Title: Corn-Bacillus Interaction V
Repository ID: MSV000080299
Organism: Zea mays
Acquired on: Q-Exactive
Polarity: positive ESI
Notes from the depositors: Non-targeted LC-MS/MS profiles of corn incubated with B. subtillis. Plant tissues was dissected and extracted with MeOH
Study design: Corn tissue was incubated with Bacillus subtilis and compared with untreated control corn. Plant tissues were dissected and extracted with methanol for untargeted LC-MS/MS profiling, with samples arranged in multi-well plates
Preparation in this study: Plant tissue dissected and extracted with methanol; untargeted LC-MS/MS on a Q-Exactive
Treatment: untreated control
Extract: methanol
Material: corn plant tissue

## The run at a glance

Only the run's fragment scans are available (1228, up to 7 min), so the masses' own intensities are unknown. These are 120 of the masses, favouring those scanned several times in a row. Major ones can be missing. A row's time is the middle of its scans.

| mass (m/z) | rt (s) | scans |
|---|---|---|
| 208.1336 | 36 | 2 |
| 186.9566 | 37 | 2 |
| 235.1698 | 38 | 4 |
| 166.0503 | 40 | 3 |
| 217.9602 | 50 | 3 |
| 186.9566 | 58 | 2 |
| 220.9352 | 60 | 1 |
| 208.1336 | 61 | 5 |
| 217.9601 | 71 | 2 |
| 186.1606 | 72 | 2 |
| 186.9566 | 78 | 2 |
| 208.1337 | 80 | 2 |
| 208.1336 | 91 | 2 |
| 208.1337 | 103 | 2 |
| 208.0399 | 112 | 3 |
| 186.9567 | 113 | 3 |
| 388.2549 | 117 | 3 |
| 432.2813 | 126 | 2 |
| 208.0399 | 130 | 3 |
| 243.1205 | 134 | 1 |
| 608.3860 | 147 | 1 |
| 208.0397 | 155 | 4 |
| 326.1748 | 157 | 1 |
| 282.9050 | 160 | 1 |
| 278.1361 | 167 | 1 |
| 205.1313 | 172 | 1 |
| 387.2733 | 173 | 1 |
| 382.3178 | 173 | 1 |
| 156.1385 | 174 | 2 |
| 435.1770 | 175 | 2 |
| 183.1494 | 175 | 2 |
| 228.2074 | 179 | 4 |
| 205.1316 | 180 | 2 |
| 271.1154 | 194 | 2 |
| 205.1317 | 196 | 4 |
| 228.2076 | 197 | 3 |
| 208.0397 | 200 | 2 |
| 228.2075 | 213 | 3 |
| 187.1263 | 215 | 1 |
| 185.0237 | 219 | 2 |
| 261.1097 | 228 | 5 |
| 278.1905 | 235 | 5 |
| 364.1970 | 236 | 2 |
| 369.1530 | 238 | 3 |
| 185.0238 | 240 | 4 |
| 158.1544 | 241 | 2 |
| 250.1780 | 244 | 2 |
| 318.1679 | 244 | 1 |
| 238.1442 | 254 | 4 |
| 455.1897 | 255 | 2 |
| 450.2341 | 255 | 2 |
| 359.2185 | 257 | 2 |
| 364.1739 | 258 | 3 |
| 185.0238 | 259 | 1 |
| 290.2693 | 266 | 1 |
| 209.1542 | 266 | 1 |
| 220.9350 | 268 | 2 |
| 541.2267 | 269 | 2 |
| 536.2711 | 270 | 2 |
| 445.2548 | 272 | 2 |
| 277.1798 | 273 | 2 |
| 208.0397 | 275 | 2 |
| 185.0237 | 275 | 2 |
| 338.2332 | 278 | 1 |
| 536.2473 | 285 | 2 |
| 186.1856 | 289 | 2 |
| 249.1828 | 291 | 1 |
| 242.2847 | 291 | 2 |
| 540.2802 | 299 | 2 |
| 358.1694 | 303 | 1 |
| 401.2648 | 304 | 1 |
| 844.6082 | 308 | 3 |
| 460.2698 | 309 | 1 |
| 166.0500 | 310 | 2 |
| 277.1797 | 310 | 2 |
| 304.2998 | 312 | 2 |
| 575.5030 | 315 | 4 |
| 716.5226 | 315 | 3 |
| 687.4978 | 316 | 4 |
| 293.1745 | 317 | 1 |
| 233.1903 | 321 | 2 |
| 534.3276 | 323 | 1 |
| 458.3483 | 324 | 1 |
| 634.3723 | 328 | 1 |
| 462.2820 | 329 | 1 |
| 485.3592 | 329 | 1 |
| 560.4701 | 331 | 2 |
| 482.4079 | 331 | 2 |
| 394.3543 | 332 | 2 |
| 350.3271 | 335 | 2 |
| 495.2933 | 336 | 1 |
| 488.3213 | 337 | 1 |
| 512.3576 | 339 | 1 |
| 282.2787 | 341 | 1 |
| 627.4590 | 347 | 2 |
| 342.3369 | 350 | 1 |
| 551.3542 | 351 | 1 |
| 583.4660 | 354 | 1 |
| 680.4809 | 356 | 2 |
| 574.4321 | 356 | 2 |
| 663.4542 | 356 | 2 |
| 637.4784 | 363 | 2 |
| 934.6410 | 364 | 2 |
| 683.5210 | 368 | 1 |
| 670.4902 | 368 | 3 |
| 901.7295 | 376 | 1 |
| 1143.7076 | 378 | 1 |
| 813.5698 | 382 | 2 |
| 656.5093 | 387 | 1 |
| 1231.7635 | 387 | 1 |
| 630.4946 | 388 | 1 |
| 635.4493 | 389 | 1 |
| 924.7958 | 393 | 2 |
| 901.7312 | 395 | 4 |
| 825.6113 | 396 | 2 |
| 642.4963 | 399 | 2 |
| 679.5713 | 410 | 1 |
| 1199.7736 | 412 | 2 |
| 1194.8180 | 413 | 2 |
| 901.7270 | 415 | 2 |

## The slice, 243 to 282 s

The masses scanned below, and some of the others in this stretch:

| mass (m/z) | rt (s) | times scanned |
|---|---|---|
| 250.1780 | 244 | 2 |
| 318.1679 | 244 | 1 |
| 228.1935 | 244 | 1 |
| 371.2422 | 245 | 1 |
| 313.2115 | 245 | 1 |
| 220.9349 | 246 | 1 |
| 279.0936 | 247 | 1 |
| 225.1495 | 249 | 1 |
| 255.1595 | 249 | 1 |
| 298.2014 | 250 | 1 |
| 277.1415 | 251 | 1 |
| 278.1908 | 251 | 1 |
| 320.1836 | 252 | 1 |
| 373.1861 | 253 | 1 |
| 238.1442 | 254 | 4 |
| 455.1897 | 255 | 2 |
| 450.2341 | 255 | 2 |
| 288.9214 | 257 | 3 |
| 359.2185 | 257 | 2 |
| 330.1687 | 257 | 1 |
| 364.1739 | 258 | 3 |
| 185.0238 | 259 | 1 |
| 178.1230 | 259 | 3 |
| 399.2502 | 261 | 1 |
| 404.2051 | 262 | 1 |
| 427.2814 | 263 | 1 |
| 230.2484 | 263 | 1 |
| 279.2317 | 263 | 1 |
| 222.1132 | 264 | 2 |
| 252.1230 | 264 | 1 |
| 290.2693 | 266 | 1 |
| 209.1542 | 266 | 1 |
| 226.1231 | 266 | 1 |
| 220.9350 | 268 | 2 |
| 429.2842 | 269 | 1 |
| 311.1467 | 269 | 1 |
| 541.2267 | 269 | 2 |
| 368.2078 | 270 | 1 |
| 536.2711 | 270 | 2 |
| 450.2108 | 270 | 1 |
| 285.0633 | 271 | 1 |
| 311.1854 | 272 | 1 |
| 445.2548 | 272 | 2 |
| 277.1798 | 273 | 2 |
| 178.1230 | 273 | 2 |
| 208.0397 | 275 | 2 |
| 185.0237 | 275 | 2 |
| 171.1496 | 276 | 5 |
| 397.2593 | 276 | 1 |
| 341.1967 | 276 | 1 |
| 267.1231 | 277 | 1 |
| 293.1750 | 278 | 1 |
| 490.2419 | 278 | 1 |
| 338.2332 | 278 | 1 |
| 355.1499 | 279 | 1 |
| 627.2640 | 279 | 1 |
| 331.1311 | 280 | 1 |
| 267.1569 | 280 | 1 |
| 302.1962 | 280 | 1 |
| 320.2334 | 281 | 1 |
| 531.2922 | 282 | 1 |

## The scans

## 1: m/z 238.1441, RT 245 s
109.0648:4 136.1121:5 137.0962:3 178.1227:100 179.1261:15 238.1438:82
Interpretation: C13H20NO3+; most likely C13H19NO3 as [M+H]+. No structure assigned. Estimated probability 0.77.
Peak formulas, by exact mass:
  238.1438 C13H20NO3+ precursor
  178.1227 C11H16NO+ (C2H4O2 lost)
  136.1121 C9H14N+
  109.0648 C7H9O+

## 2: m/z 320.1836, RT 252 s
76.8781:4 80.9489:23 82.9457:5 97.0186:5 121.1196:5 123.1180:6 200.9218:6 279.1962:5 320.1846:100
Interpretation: Ion formula C16H27NNaO4+; adduct and structure open. This ion alone may not settle the call.

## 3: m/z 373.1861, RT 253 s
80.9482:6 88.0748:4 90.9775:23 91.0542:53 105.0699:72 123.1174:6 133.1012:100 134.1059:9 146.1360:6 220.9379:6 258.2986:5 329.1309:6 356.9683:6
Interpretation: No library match. Tentative formulas, best first: C18H29O8+ 0.41; C19H25N4O4+ 0.10. Fragments with one fitting formula: 133.1012 C10H13+, 123.1174 C9H15+, 105.0699 C8H9+, 91.0542 C7H7+. Often a marker: 91.0542 (benzyl or tropylium); isomers are possible.

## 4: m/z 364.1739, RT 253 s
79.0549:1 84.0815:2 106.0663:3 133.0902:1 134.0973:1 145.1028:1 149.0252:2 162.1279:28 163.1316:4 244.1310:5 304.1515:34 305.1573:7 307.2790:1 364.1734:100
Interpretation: C17H27NNaO6+; most likely C17H27NO6 as [M+Na]+. No structure assigned. Estimated probability 0.71.
Peak formulas, by exact mass:
  364.1734 C17H27NNaO6+ precursor
  304.1515 C15H23NNaO4+ (C2H4O2 lost)
  244.1310 C13H19NNaO2+
  162.1279 C11H16N+
  106.0663 C7H8N+
  84.0815 C5H10N+

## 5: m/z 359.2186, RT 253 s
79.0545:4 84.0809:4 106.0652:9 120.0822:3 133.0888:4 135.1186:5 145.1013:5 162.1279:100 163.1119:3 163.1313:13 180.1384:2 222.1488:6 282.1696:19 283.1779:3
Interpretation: Appears at about the same time as scan 4, and together they fit one molecule, C17H27NO6, as [M+Na]+ there and [M+NH4]+ here. So this ion is probably C17H31N2O6+.
Peak formulas, by exact mass:
  282.1696 C15H24NO4+ (C2H7NO2 lost)
  222.1488 C13H20NO2+
  162.1279 C11H16N+
  145.1013 C11H13+
  106.0652 C7H8N+
  84.0809 C5H10N+
  79.0545 C6H7+

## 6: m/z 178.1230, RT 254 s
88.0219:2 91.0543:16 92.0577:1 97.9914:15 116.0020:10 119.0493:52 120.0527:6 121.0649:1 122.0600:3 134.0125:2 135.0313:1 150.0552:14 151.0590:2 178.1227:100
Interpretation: Ion formula C11H16NO+; adduct and structure open. Estimated probability 0.96.
Peak formulas, by exact mass:
  178.1227 C11H16NO+ precursor
  122.0600 C7H8NO+ (C4H8 lost)
  119.0493 C8H7O+ (C3H9N lost)
  91.0543 C7H7+ (C4H9NO lost)

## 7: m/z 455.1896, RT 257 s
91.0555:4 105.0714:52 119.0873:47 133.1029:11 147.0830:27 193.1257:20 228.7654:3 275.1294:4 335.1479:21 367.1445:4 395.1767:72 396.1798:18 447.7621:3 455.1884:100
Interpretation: Best ion formula, uncertain: C20H32NaO10+. This scan alone may not settle the call. Some main peaks are unassigned, so the spectrum may be mixed.

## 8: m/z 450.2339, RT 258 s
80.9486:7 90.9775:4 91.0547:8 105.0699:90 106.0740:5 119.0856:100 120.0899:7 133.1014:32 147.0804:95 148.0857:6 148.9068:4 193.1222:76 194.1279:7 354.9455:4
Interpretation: C20H36NO10+; most likely C20H32O10 as [M+NH4]+. No structure assigned. Estimated probability 0.95. Class: Carboxylic acids and derivatives.
Peak formulas, by exact mass:
  193.1222 C12H17O2+
  147.0804 C10H11O+
  133.1014 C10H13+
  119.0856 C9H11+
  105.0699 C8H9+
  91.0547 C7H7+
Structure candidates for C20H32O10 [M+NH4]+, most likely first:
  5,6,7,8-tetraacetyloxydodecanoic acid, CCCCC(OC(C)=O)C(OC(C)=O)C(OC(C)=O)C(CCCC(=O)O)OC(C)=O 0.08
  CC(=O)OCCC(CC(CC(CC(C)OC(C)=O)OC(C)=O)OC(C)=O)OC(C)=O (in silico) 0.04
  not listed 0.88

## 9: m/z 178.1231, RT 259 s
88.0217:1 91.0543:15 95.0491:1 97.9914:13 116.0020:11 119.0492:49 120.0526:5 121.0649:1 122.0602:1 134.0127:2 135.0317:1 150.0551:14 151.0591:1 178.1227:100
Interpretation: Ion formula C11H16NO+; adduct and structure open. Estimated probability 0.96.
Peak formulas, by exact mass:
  178.1227 C11H16NO+ precursor
  119.0492 C8H7O+ (C3H9N lost)
  91.0543 C7H7+ (C4H9NO lost)

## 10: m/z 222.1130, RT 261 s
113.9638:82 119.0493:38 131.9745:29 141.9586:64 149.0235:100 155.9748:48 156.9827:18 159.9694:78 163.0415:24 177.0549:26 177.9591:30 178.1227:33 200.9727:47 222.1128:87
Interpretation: Ion formula C12H16NO3+; adduct and structure open. This scan alone may not settle the call. Some main peaks are unassigned, so the spectrum may be mixed.

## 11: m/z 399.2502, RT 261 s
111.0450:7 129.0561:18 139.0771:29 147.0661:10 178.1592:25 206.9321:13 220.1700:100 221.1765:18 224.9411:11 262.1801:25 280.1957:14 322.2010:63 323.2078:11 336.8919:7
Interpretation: C20H35N2O6+; most likely C20H31NO6 as [M+NH4]+. No structure assigned. This ion alone may not settle the call. Estimated probability 0.90.
Peak formulas, by exact mass:
  323.2078 C18H29NO4+•
  322.2010 C18H28NO4+ (C2H7NO2 lost)
  262.1801 C16H24NO2+
  221.1765 C14H23NO+•
  220.1700 C14H22NO+
  178.1592 C12H20N+
  147.0661 C6H11O4+
  111.0450 C6H7O2+

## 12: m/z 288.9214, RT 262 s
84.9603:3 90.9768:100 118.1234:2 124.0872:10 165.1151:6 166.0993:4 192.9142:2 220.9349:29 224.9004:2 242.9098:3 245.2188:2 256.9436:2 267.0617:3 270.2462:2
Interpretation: Reads as inorganic or metal-containing ion. Estimated probability 0.80.

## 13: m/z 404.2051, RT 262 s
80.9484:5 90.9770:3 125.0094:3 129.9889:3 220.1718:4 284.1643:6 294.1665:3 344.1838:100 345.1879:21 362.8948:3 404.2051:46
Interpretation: Appears at about the same time as scan 11, and together they fit one molecule, C20H31NO6, as [M+NH4]+ there and [M+Na]+ here. The ion is then C20H31NNaO6+.
Peak formulas, by exact mass:
  404.2051 C20H31NNaO6+ precursor
  344.1838 C18H27NNaO4+ (C2H4O2 lost)
  284.1643 C18H22NO2+

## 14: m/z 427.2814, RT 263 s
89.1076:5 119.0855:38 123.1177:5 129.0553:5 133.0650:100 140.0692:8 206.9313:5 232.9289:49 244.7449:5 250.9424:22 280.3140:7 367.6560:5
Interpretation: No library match. No confident formula. Fragments with one fitting formula: 129.0553 C6H9O3+, 123.1177 C9H15+, 119.0855 C9H11+.

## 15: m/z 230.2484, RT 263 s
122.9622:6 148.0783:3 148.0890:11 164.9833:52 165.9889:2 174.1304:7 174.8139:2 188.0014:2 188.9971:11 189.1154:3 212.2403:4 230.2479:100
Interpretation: Ion formula C14H32NO+; adduct and structure open. This scan alone may not settle the call.

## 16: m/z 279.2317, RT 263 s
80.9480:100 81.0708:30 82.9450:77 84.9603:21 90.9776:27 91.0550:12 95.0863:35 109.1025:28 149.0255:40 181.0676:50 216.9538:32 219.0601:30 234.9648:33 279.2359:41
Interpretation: Ion formula C18H31O2+; adduct and structure open. This scan alone may not settle the call. Some main peaks are unassigned, so the spectrum may be mixed.

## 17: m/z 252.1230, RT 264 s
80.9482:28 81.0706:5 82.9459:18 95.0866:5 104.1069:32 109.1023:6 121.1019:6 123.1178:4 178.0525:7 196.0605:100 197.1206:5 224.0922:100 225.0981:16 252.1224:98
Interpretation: Likely CCOC(=O)c1cc(C(=O)OCC)c(C)nc1C (C13H17NO4, [M+H]+). Estimated probability 0.74.
Peak formulas, by exact mass:
  252.1224 C13H18NO4+ precursor
  224.0922 C11H14NO4+ (C2H4 lost)
  196.0605 C9H10NO4+ (C4H8 lost)
  123.1178 C9H15+
  121.1019 C9H13+
  109.1023 C8H13+
  104.1069 C5H14NO+
  95.0866 C7H11+
  81.0706 C6H9+
Structure candidates for C13H17NO4 [M+H]+, most likely first:
  CCOC(=O)c1cc(C(=O)OCC)c(C)nc1C 0.74
  not listed 0.26

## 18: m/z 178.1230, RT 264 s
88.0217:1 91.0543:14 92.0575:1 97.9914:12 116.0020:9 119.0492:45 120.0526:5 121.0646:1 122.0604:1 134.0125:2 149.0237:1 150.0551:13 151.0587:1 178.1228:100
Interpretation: Ion formula C11H16NO+; adduct and structure open. Estimated probability 0.96.
Peak formulas, by exact mass:
  178.1228 C11H16NO+ precursor
  119.0492 C8H7O+ (C3H9N lost)
  91.0543 C7H7+ (C4H9NO lost)

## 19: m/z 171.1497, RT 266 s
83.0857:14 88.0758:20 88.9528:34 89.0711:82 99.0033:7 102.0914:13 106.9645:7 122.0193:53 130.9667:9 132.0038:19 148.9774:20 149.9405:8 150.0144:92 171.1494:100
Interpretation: Best ion formula, uncertain: C9H19N2O+. The call may need more than this one scan.

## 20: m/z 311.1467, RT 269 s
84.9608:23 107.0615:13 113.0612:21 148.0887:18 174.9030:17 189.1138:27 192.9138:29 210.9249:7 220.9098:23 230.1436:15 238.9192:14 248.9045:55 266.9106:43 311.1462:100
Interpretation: Best ion formula, uncertain: C14H24NaO6+. This scan alone may not settle the call. Some main peaks are unassigned, so the spectrum may be mixed.

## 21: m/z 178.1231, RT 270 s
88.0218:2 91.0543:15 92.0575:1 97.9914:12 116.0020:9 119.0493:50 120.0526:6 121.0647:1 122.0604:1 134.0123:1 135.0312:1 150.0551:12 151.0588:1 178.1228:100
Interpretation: Ion formula C11H16NO+; adduct and structure open. Estimated probability 0.96.
Peak formulas, by exact mass:
  178.1228 C11H16NO+ precursor
  119.0493 C8H7O+ (C3H9N lost)
  91.0543 C7H7+ (C4H9NO lost)

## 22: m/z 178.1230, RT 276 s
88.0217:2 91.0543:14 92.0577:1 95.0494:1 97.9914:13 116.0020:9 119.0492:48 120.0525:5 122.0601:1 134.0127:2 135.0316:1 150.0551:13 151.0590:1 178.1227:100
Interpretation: Ion formula C11H16NO+; adduct and structure open. Estimated probability 0.96.
Peak formulas, by exact mass:
  178.1227 C11H16NO+ precursor
  119.0492 C8H7O+ (C3H9N lost)
  91.0543 C7H7+ (C4H9NO lost)

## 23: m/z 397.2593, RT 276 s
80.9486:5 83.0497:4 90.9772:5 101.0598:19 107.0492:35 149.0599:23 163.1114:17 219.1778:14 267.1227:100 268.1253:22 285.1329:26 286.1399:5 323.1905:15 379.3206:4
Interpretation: [M+H]+ of C22H36O6; best candidate, uncertain: CC(C)(C)c1cc(CCC(=O)OCC(CO)(CO)CO)cc(C(C)(C)C)c1O. Estimated probability 0.70.
Peak formulas, by exact mass:
  285.1329 C14H21O6+
  267.1227 C14H19O5+
  163.1114 C11H15O+
  149.0599 C9H9O2+
  107.0492 C7H7O+
  101.0598 C5H9O2+
  83.0497 C5H7O+
Structure candidates for C22H36O6 [M+H]+, most likely first:
  CC(C)(C)c1cc(CCC(=O)OCC(CO)(CO)CO)cc(C(C)(C)C)c1O 0.70
  CC(C)(C)c1cc(CCC(=O)C(O)C(CO)(CO)CO)cc(C(C)(C)C)c1O 0.03
  not listed 0.27

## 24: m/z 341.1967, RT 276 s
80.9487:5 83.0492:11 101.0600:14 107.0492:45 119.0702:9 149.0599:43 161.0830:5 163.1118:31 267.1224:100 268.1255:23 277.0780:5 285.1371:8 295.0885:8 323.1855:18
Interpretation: C18H29O6+; most likely C18H28O6 as [M+H]+. No structure assigned. Estimated probability 0.98. Class: Benzene and substituted derivatives.
Peak formulas, by exact mass:
  323.1855 C18H27O5+ (H2O lost)
  267.1224 C14H19O5+ (C4H10O lost)
  163.1118 C11H15O+
  149.0599 C9H9O2+
  119.0702 C5H11O3+
  107.0492 C7H7O+
  101.0600 C5H9O2+
  83.0492 C5H7O+
Structure candidates for C18H28O6 [M+H]+, most likely first:
  CC(C)(C)c1cc(CCC(=O)OCC(CO)(CO)CO)ccc1O (in silico) 0.21
  not listed 0.79

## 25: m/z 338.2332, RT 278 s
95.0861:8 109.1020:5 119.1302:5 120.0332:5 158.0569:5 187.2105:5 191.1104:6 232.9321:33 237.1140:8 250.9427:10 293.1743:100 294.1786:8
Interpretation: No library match. No confident formula. Mass differences fit C2H7N to 293.1743. Fragments with one fitting formula: 109.1020 C8H13+, 95.0861 C7H11+.

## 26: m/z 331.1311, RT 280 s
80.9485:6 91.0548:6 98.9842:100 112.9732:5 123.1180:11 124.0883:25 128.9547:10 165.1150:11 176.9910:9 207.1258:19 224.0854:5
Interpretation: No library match. No confident formula. Fragments with one fitting formula: 123.1180 C9H15+, 91.0548 C7H7+.

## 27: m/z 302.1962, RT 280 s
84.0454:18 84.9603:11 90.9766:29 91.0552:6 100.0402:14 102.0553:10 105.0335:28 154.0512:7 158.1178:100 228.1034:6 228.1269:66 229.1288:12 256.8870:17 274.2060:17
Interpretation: C15H28NO5+; most likely C15H27NO5 as [M+H]+. No structure assigned. Estimated probability 0.74. Class: Carboxylic acids and derivatives.
Peak formulas, by exact mass:
  158.1178 C8H16NO2+
  105.0335 C7H5O+
  102.0553 C4H8NO2+
  100.0402 C4H6NO2+
  91.0552 C7H7+
  84.0454 C4H6NO+
Structure candidates for C15H27NO5 [M+H]+, most likely first:
  dibutyl (2S)-2-acetamidopentanedioate, CCCCOC(=O)CCC(NC(C)=O)C(=O)OCCCC 0.10
  not listed 0.90

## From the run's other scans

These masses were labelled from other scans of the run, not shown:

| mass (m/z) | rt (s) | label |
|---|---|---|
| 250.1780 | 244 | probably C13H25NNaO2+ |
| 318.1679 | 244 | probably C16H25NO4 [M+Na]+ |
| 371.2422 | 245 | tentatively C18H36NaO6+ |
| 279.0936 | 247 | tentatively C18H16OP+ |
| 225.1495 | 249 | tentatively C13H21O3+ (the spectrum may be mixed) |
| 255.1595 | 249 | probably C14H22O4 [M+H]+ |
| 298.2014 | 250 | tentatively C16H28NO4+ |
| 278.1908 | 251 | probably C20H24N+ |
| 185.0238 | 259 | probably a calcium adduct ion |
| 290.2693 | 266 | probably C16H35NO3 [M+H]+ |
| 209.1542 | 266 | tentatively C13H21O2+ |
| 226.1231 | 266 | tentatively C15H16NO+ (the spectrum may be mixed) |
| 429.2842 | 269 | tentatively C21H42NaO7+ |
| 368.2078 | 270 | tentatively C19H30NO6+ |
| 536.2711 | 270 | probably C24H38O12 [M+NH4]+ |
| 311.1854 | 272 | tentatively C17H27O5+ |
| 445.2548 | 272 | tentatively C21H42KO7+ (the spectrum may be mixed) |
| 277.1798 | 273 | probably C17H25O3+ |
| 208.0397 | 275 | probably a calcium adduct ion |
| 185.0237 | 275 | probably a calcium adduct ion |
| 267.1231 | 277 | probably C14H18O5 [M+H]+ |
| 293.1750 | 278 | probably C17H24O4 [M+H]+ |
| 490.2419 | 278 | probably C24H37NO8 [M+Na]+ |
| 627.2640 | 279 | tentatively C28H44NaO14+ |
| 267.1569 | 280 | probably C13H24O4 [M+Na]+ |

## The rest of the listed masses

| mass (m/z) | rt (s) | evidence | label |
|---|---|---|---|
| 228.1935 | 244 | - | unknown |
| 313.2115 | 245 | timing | probably [M+NH4]+ of the molecule that gives 318.1679 (C16H25NO4) |
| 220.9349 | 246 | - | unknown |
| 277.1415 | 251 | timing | probably [M+Na]+ of the molecule that gives 255.1595 (C14H22O4) |
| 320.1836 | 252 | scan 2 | probably C16H27NNaO4+ |
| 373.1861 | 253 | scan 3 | unknown |
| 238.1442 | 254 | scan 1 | probably C13H19NO3 [M+H]+ |
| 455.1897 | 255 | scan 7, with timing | probably [M+Na]+ of the molecule that gives 450.2341 (C20H32O10) |
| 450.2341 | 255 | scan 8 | probably C20H32O10 [M+NH4]+ |
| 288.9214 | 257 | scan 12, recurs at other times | probably an inorganic or metal-containing ion (perhaps background, or a peak's tail) |
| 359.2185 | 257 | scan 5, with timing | probably [M+NH4]+ of the molecule that gives 364.1739 (C17H27NO6) |
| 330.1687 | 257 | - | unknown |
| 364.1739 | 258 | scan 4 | probably C17H27NO6 [M+Na]+ |
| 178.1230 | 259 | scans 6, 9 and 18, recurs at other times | C11H16NO+ (perhaps background, or a peak's tail) |
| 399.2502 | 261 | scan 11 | probably C20H31NO6 [M+NH4]+ |
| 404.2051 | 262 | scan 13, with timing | probably [M+Na]+ of the molecule that gives 399.2502 (C20H31NO6) |
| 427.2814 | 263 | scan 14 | unknown |
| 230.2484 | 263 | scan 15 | probably C14H32NO+ |
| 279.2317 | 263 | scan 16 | probably C18H31O2+ (the spectrum may be mixed) |
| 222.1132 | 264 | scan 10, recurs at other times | probably C12H16NO3+ (the spectrum may be mixed) (perhaps background, or a peak's tail) |
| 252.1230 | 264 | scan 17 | likely CCOC(=O)c1cc(C(=O)OCC)c(C)nc1C, C13H17NO4 [M+H]+ |
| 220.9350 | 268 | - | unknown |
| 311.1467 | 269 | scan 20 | tentatively C14H24NaO6+ (the spectrum may be mixed) |
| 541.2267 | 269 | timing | probably [M+Na]+ of the molecule that gives 536.2711 (C24H38O12) |
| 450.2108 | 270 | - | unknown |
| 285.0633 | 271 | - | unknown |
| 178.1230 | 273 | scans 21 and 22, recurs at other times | C11H16NO+ (perhaps background, or a peak's tail) |
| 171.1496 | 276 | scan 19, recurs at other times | tentatively C9H19N2O+ (perhaps background, or a peak's tail) |
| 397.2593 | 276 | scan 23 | tentatively CC(C)(C)c1cc(CCC(=O)OCC(CO)(CO)CO)cc(C(C)(C)C)c1O, C22H36O6 [M+H]+, usually a lab contaminant |
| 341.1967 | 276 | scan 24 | probably C18H28O6 [M+H]+ |
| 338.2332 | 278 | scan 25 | unknown |
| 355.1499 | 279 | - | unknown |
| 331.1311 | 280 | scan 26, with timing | probably [M+K]+ of the molecule that gives 293.1750 (C17H24O4) |
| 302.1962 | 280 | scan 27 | probably C15H27NO5 [M+H]+ |
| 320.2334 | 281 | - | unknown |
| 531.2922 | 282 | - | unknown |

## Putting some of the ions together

- At 244 s, 2 masses probably come from one molecule, C16H25NO4: 318.1679 [M+Na]+ and 313.2115 [M+NH4]+.
- At 249 s, 2 masses probably come from one molecule, C14H22O4: 255.1595 [M+H]+ and 277.1415 [M+Na]+.
- At 255 s, 2 masses probably come from one molecule, C20H32O10: 450.2341 [M+NH4]+ and 455.1897 [M+Na]+.
- At 258 s, 2 masses probably come from one molecule, C17H27NO6: 364.1739 [M+Na]+ and 359.2185 [M+NH4]+.
- At 261 s, 2 masses probably come from one molecule, C20H31NO6: 399.2502 [M+NH4]+ and 404.2051 [M+Na]+.
- At 270 s, 2 masses probably come from one molecule, C24H38O12: 536.2711 [M+NH4]+ and 541.2267 [M+Na]+.
- At 278 s, 2 masses probably come from one molecule, C17H24O4: 293.1750 [M+H]+ and 331.1311 [M+K]+.